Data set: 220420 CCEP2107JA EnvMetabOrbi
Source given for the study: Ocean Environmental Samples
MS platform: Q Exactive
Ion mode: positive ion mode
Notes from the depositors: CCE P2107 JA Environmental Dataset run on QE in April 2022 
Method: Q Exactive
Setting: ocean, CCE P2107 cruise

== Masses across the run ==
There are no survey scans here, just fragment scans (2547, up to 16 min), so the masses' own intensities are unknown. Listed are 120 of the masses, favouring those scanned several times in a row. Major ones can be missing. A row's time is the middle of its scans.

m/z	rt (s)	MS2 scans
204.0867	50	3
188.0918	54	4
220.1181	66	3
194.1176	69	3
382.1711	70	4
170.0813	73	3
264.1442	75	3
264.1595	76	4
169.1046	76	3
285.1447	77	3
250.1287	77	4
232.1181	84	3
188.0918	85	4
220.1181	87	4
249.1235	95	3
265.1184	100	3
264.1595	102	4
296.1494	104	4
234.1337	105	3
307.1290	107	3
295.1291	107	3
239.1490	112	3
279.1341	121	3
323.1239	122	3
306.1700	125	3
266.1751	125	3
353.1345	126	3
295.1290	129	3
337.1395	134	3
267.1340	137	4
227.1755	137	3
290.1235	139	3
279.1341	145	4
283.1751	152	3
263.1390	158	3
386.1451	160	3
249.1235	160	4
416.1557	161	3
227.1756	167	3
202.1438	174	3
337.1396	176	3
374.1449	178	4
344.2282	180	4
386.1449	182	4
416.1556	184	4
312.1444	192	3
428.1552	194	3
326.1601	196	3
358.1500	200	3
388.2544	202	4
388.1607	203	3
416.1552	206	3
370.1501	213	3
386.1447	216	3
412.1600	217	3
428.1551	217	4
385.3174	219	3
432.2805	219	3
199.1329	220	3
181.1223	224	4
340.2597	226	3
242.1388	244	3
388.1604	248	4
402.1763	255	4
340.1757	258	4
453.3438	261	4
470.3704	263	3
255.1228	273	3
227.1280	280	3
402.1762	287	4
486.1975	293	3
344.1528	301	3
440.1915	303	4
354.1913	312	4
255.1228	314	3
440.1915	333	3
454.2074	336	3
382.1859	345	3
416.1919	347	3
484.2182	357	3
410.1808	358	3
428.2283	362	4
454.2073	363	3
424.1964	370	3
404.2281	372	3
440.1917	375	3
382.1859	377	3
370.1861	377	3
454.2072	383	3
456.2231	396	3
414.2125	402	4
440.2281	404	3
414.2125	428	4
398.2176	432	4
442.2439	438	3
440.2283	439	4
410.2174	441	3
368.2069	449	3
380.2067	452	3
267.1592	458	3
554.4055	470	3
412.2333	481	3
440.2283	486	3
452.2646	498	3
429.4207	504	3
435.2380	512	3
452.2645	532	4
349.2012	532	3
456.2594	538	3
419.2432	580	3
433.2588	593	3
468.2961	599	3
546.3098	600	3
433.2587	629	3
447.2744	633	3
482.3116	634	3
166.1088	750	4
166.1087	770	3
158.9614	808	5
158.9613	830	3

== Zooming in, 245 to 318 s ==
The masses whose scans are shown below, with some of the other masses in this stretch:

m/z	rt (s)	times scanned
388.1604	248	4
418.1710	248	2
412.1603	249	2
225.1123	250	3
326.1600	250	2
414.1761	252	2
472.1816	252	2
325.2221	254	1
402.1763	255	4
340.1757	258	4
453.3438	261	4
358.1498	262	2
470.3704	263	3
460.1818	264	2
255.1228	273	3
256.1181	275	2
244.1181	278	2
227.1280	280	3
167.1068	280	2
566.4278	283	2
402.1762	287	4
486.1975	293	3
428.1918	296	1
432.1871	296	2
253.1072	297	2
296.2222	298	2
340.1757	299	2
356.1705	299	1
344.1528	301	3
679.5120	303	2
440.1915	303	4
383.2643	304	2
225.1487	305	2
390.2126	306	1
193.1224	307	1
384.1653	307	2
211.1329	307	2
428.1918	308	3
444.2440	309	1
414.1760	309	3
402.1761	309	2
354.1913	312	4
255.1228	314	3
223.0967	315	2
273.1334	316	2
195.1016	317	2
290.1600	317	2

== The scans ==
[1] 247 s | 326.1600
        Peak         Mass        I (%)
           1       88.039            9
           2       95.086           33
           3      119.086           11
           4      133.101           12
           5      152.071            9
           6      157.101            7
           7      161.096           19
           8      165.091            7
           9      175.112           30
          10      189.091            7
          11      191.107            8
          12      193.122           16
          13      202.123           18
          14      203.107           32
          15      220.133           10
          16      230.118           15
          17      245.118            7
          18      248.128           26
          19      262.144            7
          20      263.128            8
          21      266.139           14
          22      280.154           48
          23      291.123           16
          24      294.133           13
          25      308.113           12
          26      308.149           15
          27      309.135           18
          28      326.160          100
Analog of 3-Pyrrolidineacetic acid, 2-carboxy-4-[(1Z,3E,5R)-5-carboxy-1-methyl-1,3-hexadien-1-yl]-, (2S,3S,4S)- (CC(=CC=CC(C)C(=O)O)C1CNC(C(=O)O)C1CC(=O)O); mass difference +14.0157, +CH2. 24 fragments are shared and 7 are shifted. Formula C16H23NO6, [M+H]+. The scaffold is a hypothesis.
Peaks: 88.039: C3H6NO2+; 95.086: C7H11+; 119.086: C9H11+; 152.071: C8H10NO2+; 157.101: C12H13+; 161.096: C11H13O+; 165.091: C10H13O2+; 175.112: C12H15O+; 189.091: C12H13O2+; 191.107: C12H15O2+; 193.122: C12H17O2+; 202.123: C13H16NO+; 203.107: C13H15O2+; 220.133: C13H18NO2+; 230.118: C14H16NO2+; 245.118: C15H17O3+; 248.128: C14H18NO3+ (loss of C2H6O3); 262.144: C15H20NO3+ (loss of CH2O2 + H2O); 266.139: C14H20NO4+ (loss of C2H4O2); 280.154: C15H22NO4+ (loss of CH2O2); 294.133: C15H20NO5+ (loss of CH4O); 308.149: C16H22NO5+ (loss of H2O); 326.160: precursor

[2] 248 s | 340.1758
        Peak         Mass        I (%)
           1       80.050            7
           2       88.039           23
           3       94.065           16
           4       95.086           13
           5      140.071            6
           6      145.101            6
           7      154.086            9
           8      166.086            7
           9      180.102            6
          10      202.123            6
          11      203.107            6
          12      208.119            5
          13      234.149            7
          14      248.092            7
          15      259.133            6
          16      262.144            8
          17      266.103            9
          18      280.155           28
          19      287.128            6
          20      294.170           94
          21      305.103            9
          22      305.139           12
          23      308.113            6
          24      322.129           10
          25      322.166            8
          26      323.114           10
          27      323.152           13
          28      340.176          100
Composition C17H26NO6+; not identified further. Confidence 0.99.
Peaks: 80.050: C5H6N+; 88.039: C3H6NO2+; 94.065: C6H8N+; 95.086: C7H11+; 140.071: C7H10NO2+; 154.086: C8H12NO2+; 166.086: C9H12NO2+; 180.102: C10H14NO2+; 202.123: C13H16NO+; 203.107: C13H15O2+; 234.149: C14H20NO2+; 259.133: C16H19O3+; 262.144: C15H20NO3+ (loss of C2H6O3); 266.103: C13H16NO5+ (loss of C4H10O); 280.155: C15H22NO4+ (loss of C2H4O2); 287.128: C17H19O4+ (loss of 2 H2O + NH3); 294.170: C16H24NO4+ (loss of CH2O2); 305.139: C17H21O5+ (loss of H2O + NH3); 322.166: C17H24NO5+ (loss of H2O); 340.176: precursor

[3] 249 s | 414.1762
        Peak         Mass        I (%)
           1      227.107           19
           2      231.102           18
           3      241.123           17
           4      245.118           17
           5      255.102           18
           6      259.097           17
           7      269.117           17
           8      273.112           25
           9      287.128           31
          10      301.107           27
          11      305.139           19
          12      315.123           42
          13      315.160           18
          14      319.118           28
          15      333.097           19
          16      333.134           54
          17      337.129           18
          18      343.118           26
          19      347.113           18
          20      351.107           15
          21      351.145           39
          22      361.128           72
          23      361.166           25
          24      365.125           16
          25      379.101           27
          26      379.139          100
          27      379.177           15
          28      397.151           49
Ion C19H28NO9+, likely [M+NH4]+ of C19H24O9; structure open. Confidence 0.99.
Peaks: 227.107: C15H15O2+; 231.102: C14H15O3+; 241.123: C16H17O2+; 245.118: C15H17O3+; 255.102: C16H15O3+; 269.117: C17H17O3+; 273.112: C16H17O4+; 287.128: C17H19O4+; 301.107: C17H17O5+; 305.139: C17H21O5+; 315.123: C18H19O5+; 319.118: C17H19O6+; 333.097: C17H17O7+; 333.134: C18H21O6+; 337.129: C17H21O7+ (loss of C2H7NO2); 343.118: C19H19O6+; 347.113: C18H19O7+; 351.107: C17H19O8+; 351.145: C18H23O7+ (loss of CH5NO2); 361.128: C19H21O7+ (loss of 2 H2O + NH3); 379.139: C19H23O8+ (loss of H2O + NH3); 397.151: C19H25O9+ (loss of NH3)

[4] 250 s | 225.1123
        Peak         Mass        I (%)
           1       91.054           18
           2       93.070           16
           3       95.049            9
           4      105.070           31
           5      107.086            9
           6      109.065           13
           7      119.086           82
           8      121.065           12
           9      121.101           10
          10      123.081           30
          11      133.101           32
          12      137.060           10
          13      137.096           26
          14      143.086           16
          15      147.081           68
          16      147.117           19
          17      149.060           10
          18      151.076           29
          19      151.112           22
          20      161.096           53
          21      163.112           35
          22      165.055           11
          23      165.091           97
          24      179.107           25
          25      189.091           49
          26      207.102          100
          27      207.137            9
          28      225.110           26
Composition C12H17O4+; not identified further. Confidence 1.00.
Peaks: 91.054: C7H7+; 93.070: C7H9+; 95.049: C6H7O+; 105.070: C8H9+; 107.086: C8H11+; 109.065: C7H9O+; 119.086: C9H11+; 121.065: C8H9O+; 121.101: C9H13+; 123.081: C8H11O+; 137.060: C8H9O2+ (loss of C4H8O2); 137.096: C9H13O+ (loss of C3H4O3); 143.086: C11H11+; 147.081: C10H11O+ (loss of C2H6O3); 147.117: C11H15+ (loss of CH2O4); 149.060: C9H9O2+ (loss of C3H8O2); 151.076: C9H11O2+ (loss of C3H6O2); 151.112: C10H15O+ (loss of C2H2O3); 161.096: C11H13O+ (loss of CH2O2 + H2O); 163.112: C11H15O+ (loss of CH2O3); 165.055: C9H9O3+ (loss of C3H8O); 165.091: C10H13O2+ (loss of C2H4O2); 179.107: C11H15O2+ (loss of CH2O2); 189.091: C12H13O2+ (loss of 2 H2O); 207.102: C12H15O3+ (loss of H2O); 225.110: precursor

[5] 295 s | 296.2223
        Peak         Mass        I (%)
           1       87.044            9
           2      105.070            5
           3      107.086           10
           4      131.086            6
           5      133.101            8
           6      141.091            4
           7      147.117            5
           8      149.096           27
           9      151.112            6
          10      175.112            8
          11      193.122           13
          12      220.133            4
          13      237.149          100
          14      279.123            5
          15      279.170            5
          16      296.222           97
Ion C17H30NO3+, likely [M]+ of C17H30NO3; structure open. Confidence 0.99.
Peaks: 87.044: C4H7O2+; 105.070: C8H9+; 107.086: C8H11+; 141.091: C8H13O2+; 147.117: C11H15+; 151.112: C10H15O+; 193.122: C12H17O2+; 237.149: C14H21O3+ (loss of C3H9N); 296.222: precursor

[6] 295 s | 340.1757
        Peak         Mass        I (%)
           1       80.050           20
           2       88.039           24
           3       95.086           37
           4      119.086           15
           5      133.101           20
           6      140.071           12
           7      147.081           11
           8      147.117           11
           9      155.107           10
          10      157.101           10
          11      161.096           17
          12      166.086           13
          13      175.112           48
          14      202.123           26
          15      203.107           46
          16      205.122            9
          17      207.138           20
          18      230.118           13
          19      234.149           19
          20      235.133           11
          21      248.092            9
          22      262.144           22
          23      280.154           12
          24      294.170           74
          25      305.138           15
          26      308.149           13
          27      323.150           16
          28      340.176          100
Composition C17H26NO6+; not identified further. Confidence 1.00.
Peaks: 80.050: C5H6N+; 88.039: C3H6NO2+; 95.086: C7H11+; 119.086: C9H11+; 140.071: C7H10NO2+; 147.081: C10H11O+; 147.117: C11H15+; 155.107: C9H15O2+; 157.101: C12H13+; 161.096: C11H13O+; 166.086: C9H12NO2+; 175.112: C12H15O+; 202.123: C13H16NO+; 203.107: C13H15O2+; 205.122: C13H17O2+; 207.138: C13H19O2+; 230.118: C14H16NO2+; 234.149: C14H20NO2+; 235.133: C14H19O3+; 262.144: C15H20NO3+ (loss of C2H6O3); 280.154: C15H22NO4+ (loss of C2H4O2); 294.170: C16H24NO4+ (loss of CH2O2); 305.138: C17H21O5+ (loss of H2O + NH3); 308.149: C16H22NO5+ (loss of CH4O); 323.150: C17H23O6+ (loss of NH3); 340.176: precursor

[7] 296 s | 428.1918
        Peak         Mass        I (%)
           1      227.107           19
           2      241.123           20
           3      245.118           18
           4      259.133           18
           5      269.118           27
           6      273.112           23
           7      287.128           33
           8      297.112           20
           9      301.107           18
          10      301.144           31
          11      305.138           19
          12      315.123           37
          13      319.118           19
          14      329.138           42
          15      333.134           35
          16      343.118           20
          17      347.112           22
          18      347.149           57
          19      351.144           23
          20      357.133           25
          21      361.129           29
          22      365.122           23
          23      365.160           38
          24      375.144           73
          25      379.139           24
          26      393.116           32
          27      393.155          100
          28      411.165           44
Ion C20H30NO9+, likely [M+NH4]+ of C20H26O9; structure open. Confidence 0.98.
Peaks: 227.107: C15H15O2+; 245.118: C15H17O3+; 259.133: C16H19O3+; 269.118: C17H17O3+; 287.128: C17H19O4+; 297.112: C18H17O4+; 301.107: C17H17O5+; 301.144: C18H21O4+; 305.138: C17H21O5+; 315.123: C18H19O5+; 319.118: C17H19O6+; 329.138: C19H21O5+; 333.134: C18H21O6+; 343.118: C19H19O6+; 347.112: C18H19O7+; 347.149: C19H23O6+; 351.144: C18H23O7+ (loss of C2H7NO2); 357.133: C20H21O6+; 361.129: C19H21O7+; 365.160: C19H25O7+ (loss of CH5NO2); 375.144: C20H23O7+ (loss of 2 H2O + NH3); 379.139: C19H23O8+; 393.155: C20H25O8+ (loss of H2O + NH3); 411.165: C20H27O9+ (loss of NH3)

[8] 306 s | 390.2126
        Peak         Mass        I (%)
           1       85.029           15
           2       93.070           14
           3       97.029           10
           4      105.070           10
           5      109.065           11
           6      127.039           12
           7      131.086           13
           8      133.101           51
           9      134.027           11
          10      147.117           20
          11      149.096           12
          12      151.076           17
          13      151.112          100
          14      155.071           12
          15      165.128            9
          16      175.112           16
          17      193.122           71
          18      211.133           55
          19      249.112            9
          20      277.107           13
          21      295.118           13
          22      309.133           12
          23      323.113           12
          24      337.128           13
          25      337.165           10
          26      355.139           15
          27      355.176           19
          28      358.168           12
Ion C18H32NO8+, likely [M+NH4]+ of C18H28O8; structure open. Confidence 0.98. Likely class: Fatty Acyls.
Peaks: 85.029: C4H5O2+; 93.070: C7H9+; 97.029: C5H5O2+; 105.070: C8H9+; 109.065: C7H9O+; 127.039: C6H7O3+; 147.117: C11H15+; 151.076: C9H11O2+; 151.112: C10H15O+; 155.071: C8H11O3+; 165.128: C11H17O+; 175.112: C12H15O+; 193.122: C12H17O2+; 211.133: C12H19O3+; 277.107: C15H17O5+; 295.118: C15H19O6+; 309.133: C16H21O6+; 337.165: C18H25O6+ (loss of 2 H2O + NH3); 355.176: C18H27O7+ (loss of H2O + NH3)

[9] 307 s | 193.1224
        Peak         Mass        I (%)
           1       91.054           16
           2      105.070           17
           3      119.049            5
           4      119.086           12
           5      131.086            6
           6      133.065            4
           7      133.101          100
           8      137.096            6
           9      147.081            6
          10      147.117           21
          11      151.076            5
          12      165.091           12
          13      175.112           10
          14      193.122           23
Composition C12H17O2+; not identified further. Confidence 1.00.
Peaks: 91.054: C7H7+; 105.070: C8H9+ (loss of C4H8O2); 119.049: C8H7O+ (loss of C4H10O); 119.086: C9H11+ (loss of C3H6O2); 133.065: C9H9O+ (loss of C3H8O); 137.096: C9H13O+ (loss of C3H4O); 147.081: C10H11O+ (loss of C2H6O); 147.117: C11H15+ (loss of CH2O2); 151.076: C9H11O2+ (loss of C3H6); 165.091: C10H13O2+ (loss of C2H4); 175.112: C12H15O+ (loss of H2O); 193.122: precursor

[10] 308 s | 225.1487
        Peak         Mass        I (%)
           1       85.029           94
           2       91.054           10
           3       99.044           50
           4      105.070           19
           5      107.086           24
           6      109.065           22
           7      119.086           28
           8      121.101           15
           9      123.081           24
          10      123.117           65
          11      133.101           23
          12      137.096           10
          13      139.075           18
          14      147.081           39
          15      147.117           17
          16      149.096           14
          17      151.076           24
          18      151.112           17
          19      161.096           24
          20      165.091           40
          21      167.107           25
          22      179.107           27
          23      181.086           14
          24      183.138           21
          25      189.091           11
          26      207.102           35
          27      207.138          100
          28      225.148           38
Composition C13H21O3+; not identified further. Confidence 1.00.
Peaks: 85.029: C4H5O2+; 91.054: C7H7+; 99.044: C5H7O2+; 105.070: C8H9+; 107.086: C8H11+; 109.065: C7H9O+; 119.086: C9H11+; 121.101: C9H13+; 123.081: C8H11O+; 123.117: C9H15+; 137.096: C9H13O+ (loss of C4H8O2); 139.075: C8H11O2+ (loss of C5H10O); 147.081: C10H11O+; 147.117: C11H15+ (loss of C2H6O3); 151.076: C9H11O2+ (loss of C4H10O); 151.112: C10H15O+ (loss of C3H6O2); 161.096: C11H13O+; 165.091: C10H13O2+ (loss of C3H8O); 167.107: C10H15O2+ (loss of C3H6O); 179.107: C11H15O2+ (loss of C2H6O); 181.086: C10H13O3+ (loss of C3H8); 183.138: C11H19O2+ (loss of C2H2O); 207.138: C13H19O2+ (loss of H2O); 225.148: precursor

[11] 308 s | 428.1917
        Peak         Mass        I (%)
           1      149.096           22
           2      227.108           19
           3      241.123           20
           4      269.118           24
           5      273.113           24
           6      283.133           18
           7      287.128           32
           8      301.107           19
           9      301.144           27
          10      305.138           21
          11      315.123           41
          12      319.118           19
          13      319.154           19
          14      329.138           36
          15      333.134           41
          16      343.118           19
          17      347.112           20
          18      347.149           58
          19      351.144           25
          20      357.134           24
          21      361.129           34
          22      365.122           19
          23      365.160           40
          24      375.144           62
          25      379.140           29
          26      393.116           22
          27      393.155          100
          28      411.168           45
Ion C20H30NO9+, likely [M+NH4]+ of C20H26O9; structure open. Confidence 0.98.
Peaks: 227.108: C15H15O2+; 269.118: C17H17O3+; 283.133: C18H19O3+; 287.128: C17H19O4+; 301.107: C17H17O5+; 301.144: C18H21O4+; 305.138: C17H21O5+; 315.123: C18H19O5+; 319.118: C17H19O6+; 319.154: C18H23O5+; 329.138: C19H21O5+; 333.134: C18H21O6+; 343.118: C19H19O6+; 347.112: C18H19O7+; 347.149: C19H23O6+; 351.144: C18H23O7+ (loss of C2H7NO2); 357.134: C20H21O6+; 361.129: C19H21O7+; 365.160: C19H25O7+ (loss of CH5NO2); 375.144: C20H23O7+ (loss of 2 H2O + NH3); 379.140: C19H23O8+; 393.155: C20H25O8+ (loss of H2O + NH3)

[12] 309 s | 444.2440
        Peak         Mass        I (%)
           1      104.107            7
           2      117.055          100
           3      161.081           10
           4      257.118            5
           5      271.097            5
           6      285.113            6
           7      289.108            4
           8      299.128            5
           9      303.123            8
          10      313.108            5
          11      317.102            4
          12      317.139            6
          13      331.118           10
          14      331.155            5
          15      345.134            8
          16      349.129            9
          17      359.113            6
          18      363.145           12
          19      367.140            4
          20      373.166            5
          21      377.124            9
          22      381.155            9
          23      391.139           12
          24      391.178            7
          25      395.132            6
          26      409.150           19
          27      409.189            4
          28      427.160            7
[M+NH4]+ of C18H34O11; a weak lead is COC(=O)COCCOCCOCCOCCOCCOCCOCC(=O)OC or something close to it. Confidence 0.52. Likely class: Carboxylic acids and derivatives.
Peaks: 117.055: C5H9O3+; 161.081: C7H13O4+
Ranked candidates for C18H34O11 [M+NH4]+: COC(=O)COCCOCCOCCOCCOCCOCCOCC(=O)OC, p=0.34; O=C(O)CCOCCOCCOCCOCCOCCOCCOCCC(=O)O, p=0.04; none of these, p=0.62

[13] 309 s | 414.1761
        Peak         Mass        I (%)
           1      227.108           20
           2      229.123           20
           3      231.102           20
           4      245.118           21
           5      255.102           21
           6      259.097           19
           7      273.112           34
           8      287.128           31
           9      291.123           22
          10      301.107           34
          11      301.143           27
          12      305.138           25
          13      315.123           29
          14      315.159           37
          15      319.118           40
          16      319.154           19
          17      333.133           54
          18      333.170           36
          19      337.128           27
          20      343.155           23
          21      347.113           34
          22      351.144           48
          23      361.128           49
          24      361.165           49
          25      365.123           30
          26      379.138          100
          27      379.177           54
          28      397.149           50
Ion C19H28NO9+, likely [M+NH4]+ of C19H24O9; structure open. Confidence 0.99.
Peaks: 227.108: C15H15O2+; 229.123: C15H17O2+; 231.102: C14H15O3+; 245.118: C15H17O3+; 255.102: C16H15O3+; 273.112: C16H17O4+; 287.128: C17H19O4+; 291.123: C16H19O5+; 301.107: C17H17O5+; 301.143: C18H21O4+; 305.138: C17H21O5+; 315.123: C18H19O5+; 319.118: C17H19O6+; 319.154: C18H23O5+ (loss of CH5NO4); 333.133: C18H21O6+; 337.128: C17H21O7+ (loss of C2H7NO2); 347.113: C18H19O7+; 351.144: C18H23O7+ (loss of CH5NO2); 361.128: C19H21O7+ (loss of 2 H2O + NH3); 365.123: C18H21O8+; 379.138: C19H23O8+ (loss of H2O + NH3); 397.149: C19H25O9+ (loss of NH3)

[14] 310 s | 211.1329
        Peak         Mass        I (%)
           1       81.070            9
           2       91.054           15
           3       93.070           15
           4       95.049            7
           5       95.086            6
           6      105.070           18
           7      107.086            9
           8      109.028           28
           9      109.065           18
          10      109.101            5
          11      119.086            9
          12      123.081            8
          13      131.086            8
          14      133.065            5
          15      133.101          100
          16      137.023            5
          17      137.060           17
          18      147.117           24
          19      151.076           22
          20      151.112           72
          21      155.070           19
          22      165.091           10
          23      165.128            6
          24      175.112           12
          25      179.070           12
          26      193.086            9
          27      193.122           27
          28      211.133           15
Putatively Jasmonic acid (C12H18O3, [M+H]+): C(=O)(O)CC1CCC(=O)C1CC=CCC. Class: Lipids and lipid-like molecules / Fatty Acyls.
Peaks: 81.070: C6H9+; 91.054: C7H7+; 93.070: C7H9+; 95.049: C6H7O+; 95.086: C7H11+; 105.070: C8H9+; 107.086: C8H11+; 109.065: C7H9O+; 109.101: C8H13+; 119.086: C9H11+ (loss of C3H8O3); 123.081: C8H11O+ (loss of C4H8O2); 137.060: C8H9O2+ (loss of C4H10O); 147.117: C11H15+ (loss of CH2O2 + H2O); 151.076: C9H11O2+ (loss of C3H8O); 151.112: C10H15O+ (piece *C1CCC(=O)C1CC=CCC); 155.070: C8H11O3+ (piece *CC1C(=O)CCC1CC(=O)O); 165.128: C11H17O+ (loss of CH2O2); 175.112: C12H15O+ (loss of 2 H2O); 193.122: C12H17O2+ (loss of H2O); 211.133: precursor

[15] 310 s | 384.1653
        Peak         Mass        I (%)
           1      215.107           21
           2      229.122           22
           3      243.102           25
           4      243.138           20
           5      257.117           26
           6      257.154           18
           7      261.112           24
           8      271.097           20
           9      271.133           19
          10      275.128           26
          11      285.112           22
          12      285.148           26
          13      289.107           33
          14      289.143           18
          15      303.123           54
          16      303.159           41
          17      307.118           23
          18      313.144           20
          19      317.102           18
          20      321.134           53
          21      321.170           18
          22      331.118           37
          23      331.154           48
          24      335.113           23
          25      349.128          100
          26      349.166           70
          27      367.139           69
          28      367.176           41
Ion C18H26NO8+, likely [M+NH4]+ of C18H22O8; structure open. Confidence 0.98.
Peaks: 215.107: C14H15O2+; 229.122: C15H17O2+; 243.102: C15H15O3+; 243.138: C16H19O2+; 257.117: C16H17O3+; 257.154: C17H21O2+; 261.112: C15H17O4+; 271.097: C16H15O4+; 271.133: C17H19O3+; 275.128: C16H19O4+; 285.112: C17H17O4+; 289.107: C16H17O5+; 289.143: C17H21O4+ (loss of CH5NO4); 303.123: C17H19O5+; 307.118: C16H19O6+ (loss of C2H7NO2); 317.102: C17H17O6+; 321.134: C17H21O6+ (loss of CH5NO2); 331.118: C18H19O6+ (loss of 2 H2O + NH3); 335.113: C17H19O7+; 349.128: C18H21O7+ (loss of H2O + NH3); 367.139: C18H23O8+ (loss of NH3)

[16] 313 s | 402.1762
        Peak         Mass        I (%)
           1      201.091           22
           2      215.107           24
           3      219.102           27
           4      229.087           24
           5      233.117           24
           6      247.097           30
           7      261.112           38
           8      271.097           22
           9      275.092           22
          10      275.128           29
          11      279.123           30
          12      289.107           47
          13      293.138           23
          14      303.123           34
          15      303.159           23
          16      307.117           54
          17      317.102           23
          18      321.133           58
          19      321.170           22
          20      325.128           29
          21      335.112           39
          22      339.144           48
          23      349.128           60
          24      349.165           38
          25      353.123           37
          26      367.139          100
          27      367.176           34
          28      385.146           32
Ion C18H28NO9+, likely [M+NH4]+ of C18H24O9; structure open. Confidence 0.99.
Peaks: 201.091: C13H13O2+; 215.107: C14H15O2+; 219.102: C13H15O3+; 233.117: C14H17O3+; 261.112: C15H17O4+; 271.097: C16H15O4+; 275.092: C15H15O5+; 275.128: C16H19O4+; 279.123: C15H19O5+; 289.107: C16H17O5+; 293.138: C16H21O5+; 303.123: C17H19O5+; 307.117: C16H19O6+; 317.102: C17H17O6+; 321.133: C17H21O6+; 325.128: C16H21O7+ (loss of C2H7NO2); 335.112: C17H19O7+; 339.144: C17H23O7+ (loss of CH5NO2); 349.128: C18H21O7+ (loss of 2 H2O + NH3); 353.123: C17H21O8+; 367.139: C18H23O8+ (loss of H2O + NH3)

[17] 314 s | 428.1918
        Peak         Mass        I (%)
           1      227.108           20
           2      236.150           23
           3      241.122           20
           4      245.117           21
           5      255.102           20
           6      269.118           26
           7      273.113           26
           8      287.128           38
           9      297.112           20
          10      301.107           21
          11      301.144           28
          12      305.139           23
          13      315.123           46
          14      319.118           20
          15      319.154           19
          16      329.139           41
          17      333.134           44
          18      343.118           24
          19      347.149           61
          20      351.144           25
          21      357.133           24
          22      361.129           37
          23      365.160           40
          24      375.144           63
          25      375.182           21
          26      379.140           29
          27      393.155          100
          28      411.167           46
Composition C20H30NO9+; not identified further. Confidence 1.00.
Peaks: 227.108: C15H15O2+; 236.150: C10H22NO5+; 245.117: C15H17O3+; 269.118: C17H17O3+; 287.128: C17H19O4+; 297.112: C18H17O4+; 301.107: C17H17O5+; 301.144: C18H21O4+; 305.139: C17H21O5+; 315.123: C18H19O5+; 319.118: C17H19O6+; 319.154: C18H23O5+; 329.139: C19H21O5+; 333.134: C18H21O6+; 343.118: C19H19O6+; 347.149: C19H23O6+; 351.144: C18H23O7+ (loss of C2H7NO2); 357.133: C20H21O6+; 361.129: C19H21O7+; 365.160: C19H25O7+ (loss of CH5NO2); 375.144: C20H23O7+ (loss of 2 H2O + NH3); 379.140: C19H23O8+; 393.155: C20H25O8+ (loss of H2O + NH3)

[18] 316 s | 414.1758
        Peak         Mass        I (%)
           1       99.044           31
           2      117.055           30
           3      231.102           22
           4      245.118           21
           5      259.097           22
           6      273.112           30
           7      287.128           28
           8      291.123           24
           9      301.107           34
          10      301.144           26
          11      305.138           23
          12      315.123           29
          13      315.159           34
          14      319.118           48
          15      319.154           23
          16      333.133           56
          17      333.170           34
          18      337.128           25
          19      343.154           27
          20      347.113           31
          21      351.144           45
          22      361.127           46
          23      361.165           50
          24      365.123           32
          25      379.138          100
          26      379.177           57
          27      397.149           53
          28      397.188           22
Ion C19H28NO9+, likely [M+NH4]+ of C19H24O9; structure open. Confidence 0.95.
Peaks: 99.044: C5H7O2+; 117.055: C5H9O3+; 231.102: C14H15O3+; 245.118: C15H17O3+; 273.112: C16H17O4+; 287.128: C17H19O4+; 291.123: C16H19O5+; 301.107: C17H17O5+; 301.144: C18H21O4+; 305.138: C17H21O5+; 315.123: C18H19O5+; 319.118: C17H19O6+; 319.154: C18H23O5+ (loss of CH5NO4); 333.133: C18H21O6+; 337.128: C17H21O7+ (loss of C2H7NO2); 347.113: C18H19O7+; 351.144: C18H23O7+ (loss of CH5NO2); 361.127: C19H21O7+ (loss of 2 H2O + NH3); 365.123: C18H21O8+; 379.138: C19H23O8+ (loss of H2O + NH3); 397.149: C19H25O9+ (loss of NH3)

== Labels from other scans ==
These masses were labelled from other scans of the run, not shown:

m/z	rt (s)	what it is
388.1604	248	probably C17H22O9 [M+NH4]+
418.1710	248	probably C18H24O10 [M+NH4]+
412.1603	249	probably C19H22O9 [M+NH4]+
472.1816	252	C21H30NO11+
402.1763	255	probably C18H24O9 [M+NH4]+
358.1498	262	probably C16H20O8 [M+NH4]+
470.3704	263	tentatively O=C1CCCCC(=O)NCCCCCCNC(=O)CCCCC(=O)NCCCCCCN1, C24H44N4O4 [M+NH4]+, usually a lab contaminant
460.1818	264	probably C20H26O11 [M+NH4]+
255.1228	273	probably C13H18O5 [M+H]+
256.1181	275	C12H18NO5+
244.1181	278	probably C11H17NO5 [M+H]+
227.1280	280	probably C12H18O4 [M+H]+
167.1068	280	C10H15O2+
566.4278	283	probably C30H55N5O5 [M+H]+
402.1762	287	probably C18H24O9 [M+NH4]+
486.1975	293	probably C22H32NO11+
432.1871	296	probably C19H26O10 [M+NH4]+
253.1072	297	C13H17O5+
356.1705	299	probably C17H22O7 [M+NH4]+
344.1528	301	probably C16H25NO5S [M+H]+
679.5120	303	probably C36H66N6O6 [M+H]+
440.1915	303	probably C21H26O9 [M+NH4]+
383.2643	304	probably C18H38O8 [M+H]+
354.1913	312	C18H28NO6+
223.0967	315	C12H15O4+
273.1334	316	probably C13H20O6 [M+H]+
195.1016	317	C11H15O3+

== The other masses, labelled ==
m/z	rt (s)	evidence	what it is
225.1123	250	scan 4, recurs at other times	C12H17O4+ (perhaps background, or a peak's tail)
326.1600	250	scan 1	probably C16H23NO6 [M+H]+
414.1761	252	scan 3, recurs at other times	probably C19H24O9 [M+NH4]+ (perhaps background, or a peak's tail)
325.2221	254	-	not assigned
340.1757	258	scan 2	C17H26NO6+
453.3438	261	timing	probably [M+H]+ of the molecule that gives 470.3704 (tentatively O=C1CCCCC(=O)NCCCCCCNC(=O)CCCCC(=O)NCCCCCCN1), usually a lab contaminant
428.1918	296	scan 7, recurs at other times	probably C20H26O9 [M+NH4]+ (perhaps background, or a peak's tail)
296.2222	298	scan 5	probably C17H30NO3 [M]+
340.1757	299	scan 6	C17H26NO6+
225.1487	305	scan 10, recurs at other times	C13H21O3+ (perhaps background, or a peak's tail)
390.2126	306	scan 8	probably C18H28O8 [M+NH4]+
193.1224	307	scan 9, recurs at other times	C12H17O2+ (perhaps background, or a peak's tail)
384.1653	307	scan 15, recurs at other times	probably C18H22O8 [M+NH4]+ (perhaps background, or a peak's tail)
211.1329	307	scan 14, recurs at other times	putatively Jasmonic acid, C12H18O3 [M+H]+ (perhaps background, or a peak's tail)
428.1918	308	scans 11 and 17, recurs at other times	probably C20H26O9 [M+NH4]+ (perhaps background, or a peak's tail)
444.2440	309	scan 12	tentatively COC(=O)COCCOCCOCCOCCOCCOCCOCC(=O)OC or an isomer, C18H34O11 [M+NH4]+, usually a lab contaminant
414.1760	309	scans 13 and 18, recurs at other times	probably C19H24O9 [M+NH4]+ (perhaps background, or a peak's tail)
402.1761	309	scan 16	probably C18H24O9 [M+NH4]+
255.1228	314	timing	probably [M+H-H2O]+ of the molecule that gives 273.1334 (C13H20O6)
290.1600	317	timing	probably [M+NH4]+ of the molecule that gives 273.1334 (C13H20O6)

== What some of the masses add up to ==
- At 263 s, 2 masses probably come from one molecule, tentatively O=C1CCCCC(=O)NCCCCCCNC(=O)CCCCC(=O)NCCCCCCN1 (C24H44N4O4), usually a lab contaminant: 470.3704 [M+NH4]+ and 453.3438 [M+H]+.
- At 316 s, 3 masses probably come from one molecule, C13H20O6: 273.1334 [M+H]+, 290.1600 [M+NH4]+ and 255.1228 [M+H-H2O]+.